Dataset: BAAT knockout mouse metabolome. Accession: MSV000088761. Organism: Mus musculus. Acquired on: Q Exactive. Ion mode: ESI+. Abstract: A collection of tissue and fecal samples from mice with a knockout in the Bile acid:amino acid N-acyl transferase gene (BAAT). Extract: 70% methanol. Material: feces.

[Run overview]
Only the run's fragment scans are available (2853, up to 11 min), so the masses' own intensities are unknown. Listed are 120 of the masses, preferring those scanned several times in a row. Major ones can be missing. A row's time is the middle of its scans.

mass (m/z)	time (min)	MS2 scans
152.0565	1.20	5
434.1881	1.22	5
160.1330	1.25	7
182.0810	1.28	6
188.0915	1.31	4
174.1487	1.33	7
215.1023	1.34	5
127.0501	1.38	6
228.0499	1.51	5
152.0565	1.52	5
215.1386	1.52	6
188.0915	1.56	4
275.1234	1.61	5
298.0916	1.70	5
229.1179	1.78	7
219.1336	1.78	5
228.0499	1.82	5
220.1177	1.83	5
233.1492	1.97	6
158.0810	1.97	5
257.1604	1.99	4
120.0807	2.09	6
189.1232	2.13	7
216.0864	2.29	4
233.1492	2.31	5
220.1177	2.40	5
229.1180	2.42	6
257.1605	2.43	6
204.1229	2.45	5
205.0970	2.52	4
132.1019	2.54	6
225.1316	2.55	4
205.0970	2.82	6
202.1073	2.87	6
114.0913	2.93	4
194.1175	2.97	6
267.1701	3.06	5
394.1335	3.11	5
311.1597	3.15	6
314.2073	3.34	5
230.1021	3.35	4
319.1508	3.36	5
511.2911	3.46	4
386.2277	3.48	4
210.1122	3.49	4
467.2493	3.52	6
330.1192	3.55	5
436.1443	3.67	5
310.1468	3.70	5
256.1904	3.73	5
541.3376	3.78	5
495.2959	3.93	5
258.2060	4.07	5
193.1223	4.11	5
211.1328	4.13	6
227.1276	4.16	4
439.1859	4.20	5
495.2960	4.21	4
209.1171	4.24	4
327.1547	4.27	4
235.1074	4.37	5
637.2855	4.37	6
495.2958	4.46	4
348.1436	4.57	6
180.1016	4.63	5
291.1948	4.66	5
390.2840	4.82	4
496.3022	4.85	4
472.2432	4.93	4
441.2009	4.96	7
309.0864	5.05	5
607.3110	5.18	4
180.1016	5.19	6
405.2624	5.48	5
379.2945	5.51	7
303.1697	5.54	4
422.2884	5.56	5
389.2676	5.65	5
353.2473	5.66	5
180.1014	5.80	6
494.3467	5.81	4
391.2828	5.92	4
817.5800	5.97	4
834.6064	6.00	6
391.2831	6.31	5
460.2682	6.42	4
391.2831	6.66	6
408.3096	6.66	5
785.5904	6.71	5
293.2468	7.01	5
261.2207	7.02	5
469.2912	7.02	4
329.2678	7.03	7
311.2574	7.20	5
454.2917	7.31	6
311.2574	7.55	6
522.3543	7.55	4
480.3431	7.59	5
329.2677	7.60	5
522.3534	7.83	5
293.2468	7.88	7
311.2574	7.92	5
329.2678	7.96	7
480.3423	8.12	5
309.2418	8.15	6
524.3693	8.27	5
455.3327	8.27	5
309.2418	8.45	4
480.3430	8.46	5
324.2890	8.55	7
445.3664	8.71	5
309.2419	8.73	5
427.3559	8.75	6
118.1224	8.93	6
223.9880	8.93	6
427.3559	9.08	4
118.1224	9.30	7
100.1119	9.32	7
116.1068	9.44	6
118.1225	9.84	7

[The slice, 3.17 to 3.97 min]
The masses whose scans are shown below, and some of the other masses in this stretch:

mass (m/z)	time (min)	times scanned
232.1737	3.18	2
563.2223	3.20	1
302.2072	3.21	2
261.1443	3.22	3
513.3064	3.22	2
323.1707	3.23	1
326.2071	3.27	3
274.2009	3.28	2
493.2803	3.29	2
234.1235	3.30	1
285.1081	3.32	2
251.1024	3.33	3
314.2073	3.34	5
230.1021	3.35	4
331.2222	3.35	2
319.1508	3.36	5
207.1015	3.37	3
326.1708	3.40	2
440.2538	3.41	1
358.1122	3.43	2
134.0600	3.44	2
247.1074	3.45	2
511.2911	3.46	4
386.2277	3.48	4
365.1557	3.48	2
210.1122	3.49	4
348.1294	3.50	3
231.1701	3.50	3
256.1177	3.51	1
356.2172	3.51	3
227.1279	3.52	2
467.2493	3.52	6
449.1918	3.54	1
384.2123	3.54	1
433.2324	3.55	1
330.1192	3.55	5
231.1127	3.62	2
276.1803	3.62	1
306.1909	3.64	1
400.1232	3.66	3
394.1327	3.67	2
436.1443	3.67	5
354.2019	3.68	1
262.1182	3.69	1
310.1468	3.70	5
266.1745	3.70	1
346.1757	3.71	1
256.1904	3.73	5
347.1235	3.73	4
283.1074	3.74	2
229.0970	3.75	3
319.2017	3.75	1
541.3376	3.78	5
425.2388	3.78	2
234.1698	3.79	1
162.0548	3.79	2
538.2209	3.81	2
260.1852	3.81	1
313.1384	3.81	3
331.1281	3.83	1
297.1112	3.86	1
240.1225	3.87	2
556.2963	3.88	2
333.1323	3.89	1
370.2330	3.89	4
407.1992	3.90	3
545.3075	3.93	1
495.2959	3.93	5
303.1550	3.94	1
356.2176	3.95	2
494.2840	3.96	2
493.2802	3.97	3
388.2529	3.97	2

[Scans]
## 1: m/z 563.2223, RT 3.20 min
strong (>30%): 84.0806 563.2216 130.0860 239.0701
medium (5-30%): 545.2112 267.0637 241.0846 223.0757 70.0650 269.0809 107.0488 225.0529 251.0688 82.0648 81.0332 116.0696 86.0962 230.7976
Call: Neutral losses: H2O to 545.2112. Small ions: 130.0860 C6H12NO2+, 107.0488 C7H7O+, 86.0962 C5H12N+, 84.0806 C5H10N+, 82.0648 C5H8N+, 81.0332 C5H5O+, 70.0650 C4H8N+. Often a marker: 84.0806 (lysine or pipecolate immonium); isomers are possible. Formula: undetermined. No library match.

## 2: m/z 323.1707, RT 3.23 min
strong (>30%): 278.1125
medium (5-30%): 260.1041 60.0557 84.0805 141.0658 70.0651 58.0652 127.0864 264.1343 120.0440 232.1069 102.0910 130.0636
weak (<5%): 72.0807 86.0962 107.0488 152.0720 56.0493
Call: Ion formula C15H23N4O4+; adduct and structure open. Estimated probability 0.99.
Annotated peaks: 278.1125 C13H16N3O4+ loss of C2H7N; 264.1343 C13H18N3O3+ loss of C2H5NO; 232.1069 C12H14N3O2+ loss of C3H9NO2; 141.0658 C6H9N2O2+; 127.0864 C6H11N2O+; 120.0440 C7H6NO+; 107.0488 C7H7O+; 102.0910 C5H12NO+; 86.0962 C5H12N+; 84.0805 C5H10N+; 72.0807 C4H10N+; 70.0651 C4H8N+; 58.0652 C3H8N+

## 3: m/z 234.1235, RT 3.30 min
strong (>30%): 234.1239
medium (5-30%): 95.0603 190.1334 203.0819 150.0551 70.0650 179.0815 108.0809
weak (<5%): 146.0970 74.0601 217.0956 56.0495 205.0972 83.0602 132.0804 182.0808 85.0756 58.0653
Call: Best ion formula, uncertain: C12H16N3O2+. Estimated probability 0.86.
Annotated peaks: 234.1239 C12H16N3O2+ precursor; 205.0972 C11H13N2O2+ loss of CH3N; 203.0819 C11H11N2O2+ loss of CH5N; 190.1334 C11H16N3+ loss of CO2; 179.0815 C9H11N2O2+ loss of C3H5N; 150.0551 C8H8NO2+ loss of C4H8N2; 146.0970 C10H12N+ loss of C2H4N2O2; 132.0804 C9H10N+; 108.0809 C7H10N+; 95.0603 C5H7N2+; 85.0756 C4H9N2+; 83.0602 C4H7N2+; 74.0601 C3H8NO+; 70.0650 C4H8N+; 58.0653 C3H8N+; 56.0495 C3H6N+

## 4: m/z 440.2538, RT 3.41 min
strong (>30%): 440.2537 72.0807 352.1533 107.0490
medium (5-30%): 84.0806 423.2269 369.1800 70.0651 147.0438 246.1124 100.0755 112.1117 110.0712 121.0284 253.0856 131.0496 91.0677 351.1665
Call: Formula only (level 4): ion C25H34N3O4+; adduct uncertain.
Annotated peaks: 440.2537 C25H34N3O4+ precursor; 423.2269 C25H31N2O4+ loss of NH3; 369.1800 C21H25N2O4+ loss of C4H9N; 352.1533 C21H22NO4+ loss of C4H12N2; 253.0856 C16H13O3+; 246.1124 C14H16NO3+; 147.0438 C9H7O2+; 131.0496 C9H7O+; 121.0284 C7H5O2+; 112.1117 C7H14N+; 110.0712 C5H8N3+; 107.0490 C7H7O+; 100.0755 C5H10NO+; 84.0806 C5H10N+; 72.0807 C4H10N+; 70.0651 C4H8N+

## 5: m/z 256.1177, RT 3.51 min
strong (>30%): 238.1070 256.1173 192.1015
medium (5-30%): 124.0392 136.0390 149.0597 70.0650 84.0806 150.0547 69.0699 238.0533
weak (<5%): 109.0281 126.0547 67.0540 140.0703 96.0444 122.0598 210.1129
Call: Likely formula C12H17NO5 ([M+H]+, ion C12H18NO5+). Estimated probability 0.97.
Annotated peaks: 256.1173 C12H18NO5+ precursor; 238.1070 C12H16NO4+ loss of H2O; 192.1015 C11H14NO2+ loss of CH2O2 + H2O; 150.0547 C8H8NO2+; 149.0597 C9H9O2+; 136.0390 C7H6NO2+; 126.0547 C6H8NO2+; 124.0392 C6H6NO2+; 109.0281 C6H5O2+; 84.0806 C5H10N+; 70.0650 C4H8N+; 69.0699 C5H9+; 67.0540 C5H7+

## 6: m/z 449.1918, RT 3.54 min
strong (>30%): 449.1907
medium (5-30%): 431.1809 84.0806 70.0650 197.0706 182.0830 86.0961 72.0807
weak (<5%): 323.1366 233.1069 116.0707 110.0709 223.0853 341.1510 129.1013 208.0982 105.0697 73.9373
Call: Best ion formula, uncertain: C23H25N6O4+. Estimated probability 0.65.
Annotated peaks: 449.1907 C23H25N6O4+ precursor; 431.1809 C23H23N6O3+ loss of H2O; 341.1510 C20H17N6+; 323.1366 C17H17N5O2+•; 233.1069 C16H13N2+; 208.0982 C14H12N2+•; 197.0706 C12H9N2O+; 182.0830 C12H10N2+•; 129.1013 C6H13N2O+; 116.0707 C5H10NO2+; 110.0709 C5H8N3+; 105.0697 C8H9+; 86.0961 C5H12N+; 84.0806 C5H10N+; 72.0807 C4H10N+; 70.0650 C4H8N+

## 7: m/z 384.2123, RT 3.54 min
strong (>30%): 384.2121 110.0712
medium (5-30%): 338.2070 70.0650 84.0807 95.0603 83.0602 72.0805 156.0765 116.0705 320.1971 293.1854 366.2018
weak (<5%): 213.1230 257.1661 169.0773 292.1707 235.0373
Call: Likely formula C18H29N3O6 ([M+H]+, ion C18H30N3O6+). Estimated probability 0.76.
Annotated peaks: 384.2121 C18H30N3O6+ precursor; 366.2018 C18H28N3O5+ loss of H2O; 338.2070 C17H28N3O4+ loss of CH2O2; 320.1971 C17H26N3O3+ loss of CH2O2 + H2O; 293.1854 C16H25N2O3+ loss of C2H5NO3; 213.1230 C10H17N2O3+; 156.0765 C6H10N3O2+; 116.0705 C5H10NO2+; 110.0712 C5H8N3+; 95.0603 C5H7N2+; 84.0807 C5H10N+; 83.0602 C4H7N2+; 72.0805 C4H10N+; 70.0650 C4H8N+
Candidates for C18H29N3O6 [M+H]+, with the chance of each: O=C(O)CCCCCCCCCC(O)C(=O)NC(Cc1cnc[nH]1)C(=O)O (in silico): 0.12; O=C(CCCCCCCC(=O)OCCCO)NC(Cc1c[nH]cn1)C(=O)O (in silico): 0.03; none of these: 0.85

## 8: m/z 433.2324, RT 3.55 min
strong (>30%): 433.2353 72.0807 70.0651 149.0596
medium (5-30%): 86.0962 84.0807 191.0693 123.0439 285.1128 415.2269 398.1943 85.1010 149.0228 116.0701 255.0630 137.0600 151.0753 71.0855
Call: Candidate ion formulas, none certain: C23H33N2O6+ 0.80. Under C23H33N2O6+: peaks explained: 398.1943 C23H28NO5+, 285.1128 C17H17O4+, 191.0693 C11H11O3+, 151.0753 C9H11O2+, 149.0596 C9H9O2+, 149.0228 C8H5O3+, 137.0600 C8H9O2+, 123.0439 C7H7O2+, 116.0701 C5H10NO2+, 86.0962 C5H12N+, 85.1010 C6H13+, 84.0807 C5H10N+, 72.0807 C4H10N+, 71.0855 C5H11+, 70.0651 C4H8N+. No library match.

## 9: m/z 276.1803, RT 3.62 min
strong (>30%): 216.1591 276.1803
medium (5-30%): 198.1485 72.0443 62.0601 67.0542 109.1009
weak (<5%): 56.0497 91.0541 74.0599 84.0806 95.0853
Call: Likely formula C13H25NO5 ([M+H]+, ion C13H26NO5+). Estimated probability 0.92.
Annotated peaks: 276.1803 C13H26NO5+ precursor; 216.1591 C11H22NO3+ loss of C2H4O2; 198.1485 C11H20NO2+ loss of C2H6O3; 109.1009 C8H13+; 72.0443 C3H6NO+; 67.0542 C5H7+; 62.0601 C2H8NO+

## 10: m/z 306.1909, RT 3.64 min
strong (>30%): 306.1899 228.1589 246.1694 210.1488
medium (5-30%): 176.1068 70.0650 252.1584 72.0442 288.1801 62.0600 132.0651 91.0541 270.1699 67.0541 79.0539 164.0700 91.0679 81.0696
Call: Likely formula C14H27NO6 ([M+H]+, ion C14H28NO6+). Estimated probability 0.74.
Annotated peaks: 306.1899 C14H28NO6+ precursor; 288.1801 C14H26NO5+ loss of H2O; 270.1699 C14H24NO4+ loss of 2 H2O; 252.1584 C14H22NO3+ loss of 3 H2O; 246.1694 C12H24NO4+ loss of C2H4O2; 228.1589 C12H22NO3+ loss of C2H6O3; 210.1488 C12H20NO2+; 176.1068 C11H14NO+; 164.0700 C9H10NO2+; 132.0651 C5H10NO3+; 91.0541 C7H7+; 81.0696 C6H9+; 79.0539 C6H7+; 72.0442 C3H6NO+; 70.0650 C4H8N+; 67.0541 C5H7+; 62.0600 C2H8NO+

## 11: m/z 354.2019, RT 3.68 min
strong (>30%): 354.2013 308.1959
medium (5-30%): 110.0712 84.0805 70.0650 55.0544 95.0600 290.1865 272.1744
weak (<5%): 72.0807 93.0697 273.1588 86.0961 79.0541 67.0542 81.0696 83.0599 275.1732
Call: Likely formula C17H27N3O5 ([M+H]+, ion C17H28N3O5+). Estimated probability 0.92.
Annotated peaks: 354.2013 C17H28N3O5+ precursor; 308.1959 C16H26N3O3+ loss of CH2O2; 290.1865 C16H24N3O2+ loss of CH2O2 + H2O; 273.1588 C16H21N2O2+; 272.1744 C16H22N3O+; 110.0712 C5H8N3+; 95.0600 C5H7N2+; 93.0697 C7H9+; 86.0961 C5H12N+; 84.0805 C5H10N+; 83.0599 C4H7N2+; 81.0696 C6H9+; 79.0541 C6H7+; 72.0807 C4H10N+; 70.0650 C4H8N+; 67.0542 C5H7+; 55.0544 C4H7+
Candidates for C17H27N3O5 [M+H]+, with the chance of each: O=C(O)CCCCCCCCCC(=O)NC(Cc1cnc[nH]1)C(=O)O (in silico): 0.18; CCCCCC1OC(O)CC1n1cnc(CC(NC(C)=O)C(=O)O)c1: 0.10; none of these: 0.72

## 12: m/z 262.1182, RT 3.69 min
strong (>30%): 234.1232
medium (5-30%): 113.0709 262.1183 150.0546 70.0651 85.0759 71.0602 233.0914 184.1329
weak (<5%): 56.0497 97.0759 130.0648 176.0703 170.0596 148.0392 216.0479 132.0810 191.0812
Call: Likely formula C13H15N3O3 ([M+H]+, ion C13H16N3O3+). Estimated probability 0.98. Likely class: Azolidines.
Annotated peaks: 262.1183 C13H16N3O3+ precursor; 234.1232 C12H16N3O2+ loss of CO; 233.0914 C12H13N2O3+ loss of CH3N; 150.0546 C8H8NO2+; 113.0709 C5H9N2O+; 97.0759 C5H9N2+; 85.0759 C4H9N2+; 71.0602 C3H7N2+; 70.0651 C4H8N+; 56.0497 C3H6N+

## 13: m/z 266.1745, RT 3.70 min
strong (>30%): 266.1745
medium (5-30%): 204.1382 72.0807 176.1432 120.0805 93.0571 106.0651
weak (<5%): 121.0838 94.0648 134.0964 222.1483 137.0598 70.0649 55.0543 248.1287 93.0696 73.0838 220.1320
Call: Best ion formula, uncertain: C15H24NO3+. Estimated probability 0.70.
Annotated peaks: 266.1745 C15H24NO3+ precursor; 222.1483 C13H20NO2+ loss of C2H4O; 220.1320 C13H18NO2+ loss of C2H6O; 204.1382 C13H18NO+ loss of C2H6O2; 176.1432 C12H18N+ loss of C3H6O3; 137.0598 C8H9O2+; 134.0964 C9H12N+; 120.0805 C8H10N+; 106.0651 C7H8N+; 94.0648 C6H8N+; 93.0696 C7H9+; 93.0571 C6H7N+•; 72.0807 C4H10N+; 70.0649 C4H8N+; 55.0543 C4H7+

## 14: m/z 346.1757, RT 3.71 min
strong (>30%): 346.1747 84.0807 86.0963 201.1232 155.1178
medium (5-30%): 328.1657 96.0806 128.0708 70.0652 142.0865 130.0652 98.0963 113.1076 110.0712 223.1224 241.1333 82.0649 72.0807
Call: Best ion formula, uncertain: C18H24N3O4+. Estimated probability 0.70.
Annotated peaks: 346.1747 C18H24N3O4+ precursor; 328.1657 C18H22N3O3+ loss of H2O; 241.1333 C15H17N2O+; 223.1224 C15H15N2+; 201.1232 C9H17N2O3+; 155.1178 C8H15N2O+; 142.0865 C7H12NO2+; 130.0652 C9H8N+; 128.0708 C6H10NO2+; 113.1076 C6H13N2+; 110.0712 C5H8N3+; 98.0963 C6H12N+; 96.0806 C6H10N+; 86.0963 C5H12N+; 84.0807 C5H10N+; 82.0649 C5H8N+; 72.0807 C4H10N+; 70.0652 C4H8N+
Candidates for C18H23N3O4 [M+H]+, with the chance of each: CC(=O)NC(CCCCNCC(=O)c1c[nH]c2ccccc12)C(=O)O (in silico): 0.16; none of these: 0.84

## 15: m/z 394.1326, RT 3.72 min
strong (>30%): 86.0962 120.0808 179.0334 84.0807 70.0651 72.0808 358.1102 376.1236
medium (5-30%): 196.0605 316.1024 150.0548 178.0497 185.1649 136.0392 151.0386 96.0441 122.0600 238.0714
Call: Likely formula C15H23NO11 ([M+H]+, ion C15H24NO11+). Estimated probability 0.92.
Annotated peaks: 376.1236 C15H22NO10+ loss of H2O; 316.1024 C13H18NO8+ loss of C2H6O3; 196.0605 C9H10NO4+; 179.0334 C9H7O4+; 178.0497 C9H8NO3+; 151.0386 C8H7O3+; 150.0548 C8H8NO2+; 136.0392 C7H6NO2+; 122.0600 C7H8NO+; 120.0808 C8H10N+; 96.0441 C5H6NO+; 86.0962 C5H12N+; 84.0807 C5H10N+; 72.0808 C4H10N+; 70.0651 C4H8N+
Candidates for C15H23NO11 [M+H]+, with the chance of each: CC(=O)NC1C(O)CC(O)(C(=O)O)OC1C(OC(C)=O)C(O)COC(C)=O: 0.35; CC(=O)NC(C(O)CC(=O)C(=O)O)C(O)C(OC(C)=O)C(O)COC(C)=O: 0.08; CC(=O)NC1C(O)CC(O)(C(=O)O)OC1C(O)C(COC(C)=O)OC(C)=O: 0.08; CC(=O)OCC(O)C(O)C1OC(O)(C(=O)O)C(C(C)=O)C(OC(C)=O)C1N: 0.05; CC(=O)NC1C(C(O)C(O)CO)OC(O)(C(=O)O)C(C(C)=O)(C(C)=O)C1O: 0.04; none of these: 0.40

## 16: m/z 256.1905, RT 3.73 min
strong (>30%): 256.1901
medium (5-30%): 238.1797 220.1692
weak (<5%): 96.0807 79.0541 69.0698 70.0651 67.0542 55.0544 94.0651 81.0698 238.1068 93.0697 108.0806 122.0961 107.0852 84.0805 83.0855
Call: Ion formula C14H26NO3+; adduct and structure open. Estimated probability 1.00.
Annotated peaks: 256.1901 C14H26NO3+ precursor; 238.1797 C14H24NO2+ loss of H2O; 220.1692 C14H22NO+ loss of 2 H2O; 122.0961 C8H12N+; 108.0806 C7H10N+; 107.0852 C8H11+; 96.0807 C6H10N+; 94.0651 C6H8N+; 93.0697 C7H9+; 84.0805 C5H10N+; 83.0855 C6H11+; 81.0698 C6H9+; 79.0541 C6H7+; 70.0651 C4H8N+; 69.0698 C5H9+; 67.0542 C5H7+; 55.0544 C4H7+

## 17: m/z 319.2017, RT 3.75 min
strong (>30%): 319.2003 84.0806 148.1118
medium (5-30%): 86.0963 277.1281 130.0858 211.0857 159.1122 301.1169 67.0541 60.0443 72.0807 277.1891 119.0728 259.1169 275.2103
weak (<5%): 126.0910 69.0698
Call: Small ions: 159.1122 C7H15N2O2+, 148.1118 C10H14N+, 130.0858 C6H12NO2+, 126.0910 C7H12NO+, 86.0963 C5H12N+, 84.0806 C5H10N+, 72.0807 C4H10N+, 69.0698 C5H9+, 67.0541 C5H7+, 60.0443 C2H6NO+. Often a marker: 86.0963 (leucine or isoleucine immonium), 84.0806 (lysine or pipecolate immonium); isomers are possible. Formula: undetermined. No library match.

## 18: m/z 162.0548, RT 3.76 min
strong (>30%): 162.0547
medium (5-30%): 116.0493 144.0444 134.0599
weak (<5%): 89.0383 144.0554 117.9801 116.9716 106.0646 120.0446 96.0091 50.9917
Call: Likely formula C9H7NO2 ([M+H]+, ion C9H8NO2+). Estimated probability 0.96.
Annotated peaks: 162.0547 C9H8NO2+ precursor; 144.0444 C9H6NO+ loss of H2O; 134.0599 C8H8NO+ loss of CO; 120.0446 C7H6NO+ loss of C2H2O; 116.0493 C8H6N+ loss of CH2O2; 106.0646 C7H8N+ loss of C2O2; 89.0383 C7H5+ loss of C2H3NO2
Candidates for C9H7NO2 [M+H]+, with the chance of each: Quinoline-4,8-diol, Oc1ccnc2c(O)cccc12: 0.06; quinoline-2,6-diol, Oc1ccc2nc(O)ccc2c1: 0.05; 1,5-isoquinolinediol, O=c1[nH]ccc2c(O)cccc12: 0.04; 4,6-Dihydroxyquinoline, O=c1cc[nH]c2ccc(O)cc12: 0.04; none of these: 0.81

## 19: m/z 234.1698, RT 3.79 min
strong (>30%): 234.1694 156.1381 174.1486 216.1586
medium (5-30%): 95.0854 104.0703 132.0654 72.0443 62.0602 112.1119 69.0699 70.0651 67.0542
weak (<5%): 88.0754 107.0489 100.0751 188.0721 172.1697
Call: Likely formula C11H23NO4 ([M+H]+, ion C11H24NO4+). Estimated probability 0.96.
Annotated peaks: 234.1694 C11H24NO4+ precursor; 216.1586 C11H22NO3+ loss of H2O; 174.1486 C9H20NO2+ loss of C2H4O2; 172.1697 C10H22NO+ loss of CH2O3; 156.1381 C9H18NO+ loss of C2H6O3; 132.0654 C5H10NO3+; 112.1119 C7H14N+; 107.0489 C7H7O+; 104.0703 C4H10NO2+; 100.0751 C5H10NO+; 95.0854 C7H11+; 88.0754 C4H10NO+; 72.0443 C3H6NO+; 70.0651 C4H8N+; 69.0699 C5H9+; 67.0542 C5H7+; 62.0602 C2H8NO+
Candidates for C11H23NO4 [M+H]+, with the chance of each: CCCCCC(O)C(CC(=O)O)NCCO (in silico): 0.10; none of these: 0.90

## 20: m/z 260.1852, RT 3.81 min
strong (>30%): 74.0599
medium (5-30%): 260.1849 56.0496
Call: Best ion formula, uncertain: C13H26NO4+. Estimated probability 0.63.
Annotated peaks: 260.1849 C13H26NO4+ precursor; 74.0599 C3H8NO+; 56.0496 C3H6N+

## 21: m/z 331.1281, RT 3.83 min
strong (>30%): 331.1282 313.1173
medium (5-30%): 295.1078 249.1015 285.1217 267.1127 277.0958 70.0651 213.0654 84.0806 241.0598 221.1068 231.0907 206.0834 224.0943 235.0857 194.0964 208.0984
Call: Best ion formula, uncertain: C17H19N2O5+. Estimated probability 0.55.
Annotated peaks: 331.1282 C17H19N2O5+ precursor; 313.1173 C17H17N2O4+ loss of H2O; 295.1078 C17H15N2O3+ loss of 2 H2O; 285.1217 C16H17N2O3+ loss of CH2O2; 277.0958 C17H13N2O2+ loss of 3 H2O; 267.1127 C16H15N2O2+ loss of CH2O2 + H2O; 249.1015 C16H13N2O+; 241.0598 C13H9N2O3+ loss of C4H10O2; 235.0857 C15H11N2O+; 231.0907 C16H11N2+; 224.0943 C14H12N2O+•; 221.1068 C15H13N2+; 213.0654 C12H9N2O2+; 208.0984 C14H12N2+•; 206.0834 C14H10N2+•; 194.0964 C14H12N+; 84.0806 C5H10N+; 70.0651 C4H8N+
Candidates for C17H18N2O5 [M+H]+, with the chance of each: CC(O)C(O)CC(O)c1nc(C(=O)O)cc2c1[nH]c1ccccc12 (in silico): 0.05; O=C(O)c1cc2c([nH]c3ccccc32)c(C(O)CCC(O)CO)n1 (in silico): 0.03; O=C(O)CCCc1[nH]c2ccnc3c2c1C1=CCC(O)C1OC3O: 0.03; none of these: 0.89

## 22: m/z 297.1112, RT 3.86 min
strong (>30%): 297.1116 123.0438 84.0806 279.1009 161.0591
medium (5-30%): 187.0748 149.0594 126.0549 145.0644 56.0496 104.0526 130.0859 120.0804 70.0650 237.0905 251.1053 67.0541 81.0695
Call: Neutral losses: H2O to 279.1009, CH2O2 to 251.1053, C2H4O2 to 237.0905. Candidate ion formulas, none certain: C10H21N2O6S+ 0.82. Top candidate: [M+H]+ of C10H20N2O6S. Under C10H21N2O6S+: assigned product ions: 279.1009 C10H19N2O5S+, 251.1053 C9H19N2O4S+, 237.0905 C8H17N2O4S+, 161.0591 C10H9O2+, 149.0594 C9H9O2+, 145.0644 C10H9O+, 130.0859 C6H12NO2+, 126.0549 C6H8NO2+, 123.0438 C7H7O2+, 120.0804 C8H10N+, 104.0526 C4H10NS+, 84.0806 C5H10N+, 81.0695 C6H9+, 70.0650 C4H8N+, 67.0541 C5H7+, 56.0496 C3H6N+. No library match.

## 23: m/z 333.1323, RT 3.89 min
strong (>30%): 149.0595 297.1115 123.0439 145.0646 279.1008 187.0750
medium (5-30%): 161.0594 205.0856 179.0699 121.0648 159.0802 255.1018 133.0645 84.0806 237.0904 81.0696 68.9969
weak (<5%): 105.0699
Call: Ion formula C18H21O6+; adduct and structure open. Estimated probability 1.00.
Annotated peaks: 297.1115 C18H17O4+ loss of 2 H2O; 279.1008 C18H15O3+ loss of 3 H2O; 255.1018 C16H15O3+ loss of C2H6O3; 237.0904 C16H13O2+; 205.0856 C12H13O3+; 187.0750 C12H11O2+; 179.0699 C10H11O3+; 161.0594 C10H9O2+; 159.0802 C11H11O+; 149.0595 C9H9O2+; 145.0646 C10H9O+; 133.0645 C9H9O+; 123.0439 C7H7O2+; 121.0648 C8H9O+; 105.0699 C8H9+; 81.0696 C6H9+; 68.9969 C3HO2+

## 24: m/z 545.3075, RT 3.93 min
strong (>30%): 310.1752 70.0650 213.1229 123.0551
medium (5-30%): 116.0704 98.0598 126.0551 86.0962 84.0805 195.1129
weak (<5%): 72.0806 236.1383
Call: Best ion formula, uncertain: C27H41N6O6+. Estimated probability 0.64.
Annotated peaks: 310.1752 C15H24N3O4+; 213.1229 C10H17N2O3+; 195.1129 C10H15N2O2+; 126.0551 C6H8NO2+; 123.0551 C6H7N2O+; 116.0704 C5H10NO2+; 98.0598 C5H8NO+; 86.0962 C5H12N+; 84.0805 C5H10N+; 70.0650 C4H8N+

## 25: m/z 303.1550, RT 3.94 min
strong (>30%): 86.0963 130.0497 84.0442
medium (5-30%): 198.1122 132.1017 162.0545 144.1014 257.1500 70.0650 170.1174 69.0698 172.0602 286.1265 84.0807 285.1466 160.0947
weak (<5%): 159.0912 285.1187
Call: Likely formula C13H22N2O6 ([M+H]+, ion C13H23N2O6+). Estimated probability 0.96.
Annotated peaks: 257.1500 C12H21N2O4+ loss of CH2O2; 198.1122 C10H16NO3+; 172.0602 C7H10NO4+; 170.1174 C9H16NO2+; 162.0545 C9H8NO2+; 159.0912 C10H11N2+; 144.1014 C7H14NO2+; 132.1017 C6H14NO2+; 130.0497 C5H8NO3+; 86.0963 C5H12N+; 84.0807 C5H10N+; 84.0442 C4H6NO+; 70.0650 C4H8N+; 69.0698 C5H9+
Candidates for C13H22N2O6 [M+H]+, with the chance of each: CC(=O)NC(CCC(=O)NC(CC(C)C)C(=O)O)C(=O)O (in silico): 0.19; none of these: 0.81

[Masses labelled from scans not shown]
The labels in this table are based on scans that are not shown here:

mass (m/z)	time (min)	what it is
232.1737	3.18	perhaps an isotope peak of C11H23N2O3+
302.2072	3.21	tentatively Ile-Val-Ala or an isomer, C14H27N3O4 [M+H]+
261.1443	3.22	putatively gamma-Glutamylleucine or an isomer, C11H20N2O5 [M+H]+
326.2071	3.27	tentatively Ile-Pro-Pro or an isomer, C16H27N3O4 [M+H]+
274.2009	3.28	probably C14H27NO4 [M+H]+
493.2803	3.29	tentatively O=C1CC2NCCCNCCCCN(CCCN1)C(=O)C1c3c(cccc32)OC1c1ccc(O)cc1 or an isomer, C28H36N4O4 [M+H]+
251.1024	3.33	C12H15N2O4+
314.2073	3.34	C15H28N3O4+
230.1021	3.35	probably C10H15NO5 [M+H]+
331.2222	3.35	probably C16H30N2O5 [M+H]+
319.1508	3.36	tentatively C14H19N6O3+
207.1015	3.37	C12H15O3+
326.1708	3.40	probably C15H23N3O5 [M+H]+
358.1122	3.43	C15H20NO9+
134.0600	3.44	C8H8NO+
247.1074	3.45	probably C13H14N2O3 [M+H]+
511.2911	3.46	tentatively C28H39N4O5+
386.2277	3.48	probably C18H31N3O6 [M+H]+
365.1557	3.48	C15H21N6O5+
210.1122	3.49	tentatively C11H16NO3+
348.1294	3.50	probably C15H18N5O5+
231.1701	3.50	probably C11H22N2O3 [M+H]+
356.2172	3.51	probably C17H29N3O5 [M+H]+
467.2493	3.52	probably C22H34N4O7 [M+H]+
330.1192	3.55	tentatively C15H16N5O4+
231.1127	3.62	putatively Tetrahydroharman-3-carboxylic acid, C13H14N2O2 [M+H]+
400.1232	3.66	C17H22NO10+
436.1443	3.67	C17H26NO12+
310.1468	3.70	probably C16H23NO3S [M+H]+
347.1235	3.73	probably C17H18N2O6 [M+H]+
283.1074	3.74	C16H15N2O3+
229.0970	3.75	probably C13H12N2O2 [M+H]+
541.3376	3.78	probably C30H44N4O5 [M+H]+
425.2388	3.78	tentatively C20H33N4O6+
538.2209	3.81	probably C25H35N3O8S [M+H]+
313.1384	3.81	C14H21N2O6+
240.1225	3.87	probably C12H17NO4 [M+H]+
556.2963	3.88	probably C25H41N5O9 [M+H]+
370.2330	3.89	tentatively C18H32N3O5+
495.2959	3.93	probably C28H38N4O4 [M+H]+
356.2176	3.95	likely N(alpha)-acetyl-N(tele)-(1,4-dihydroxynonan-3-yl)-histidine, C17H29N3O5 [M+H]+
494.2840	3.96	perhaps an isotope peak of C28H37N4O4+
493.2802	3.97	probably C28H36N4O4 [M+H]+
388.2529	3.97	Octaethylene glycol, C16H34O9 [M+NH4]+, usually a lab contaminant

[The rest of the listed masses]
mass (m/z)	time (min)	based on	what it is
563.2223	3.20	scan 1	unknown
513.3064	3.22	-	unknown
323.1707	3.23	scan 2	C15H23N4O4+
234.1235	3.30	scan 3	tentatively C12H16N3O2+
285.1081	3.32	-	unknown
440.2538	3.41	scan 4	C25H34N3O4+
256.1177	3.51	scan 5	probably C12H17NO5 [M+H]+
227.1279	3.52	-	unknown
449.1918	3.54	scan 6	tentatively C23H25N6O4+
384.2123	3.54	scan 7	probably C18H29N3O6 [M+H]+
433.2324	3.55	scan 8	unknown
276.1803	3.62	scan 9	probably C13H25NO5 [M+H]+
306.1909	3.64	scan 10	probably C14H27NO6 [M+H]+
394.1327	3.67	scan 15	probably C15H23NO11 [M+H]+
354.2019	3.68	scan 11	probably C17H27N3O5 [M+H]+
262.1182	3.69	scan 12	probably C13H15N3O3 [M+H]+
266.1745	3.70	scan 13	tentatively C15H24NO3+
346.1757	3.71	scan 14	tentatively C18H24N3O4+
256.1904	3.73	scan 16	C14H26NO3+
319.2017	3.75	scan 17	unknown
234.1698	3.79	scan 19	probably C11H23NO4 [M+H]+
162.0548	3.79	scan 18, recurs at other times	probably C9H7NO2 [M+H]+ (perhaps background, or a peak's tail)
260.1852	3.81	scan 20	tentatively C13H26NO4+
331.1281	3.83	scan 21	tentatively C17H19N2O5+
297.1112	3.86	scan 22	unknown
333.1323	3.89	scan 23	C18H21O6+
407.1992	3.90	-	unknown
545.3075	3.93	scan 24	tentatively C27H41N6O6+
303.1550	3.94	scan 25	probably C13H22N2O6 [M+H]+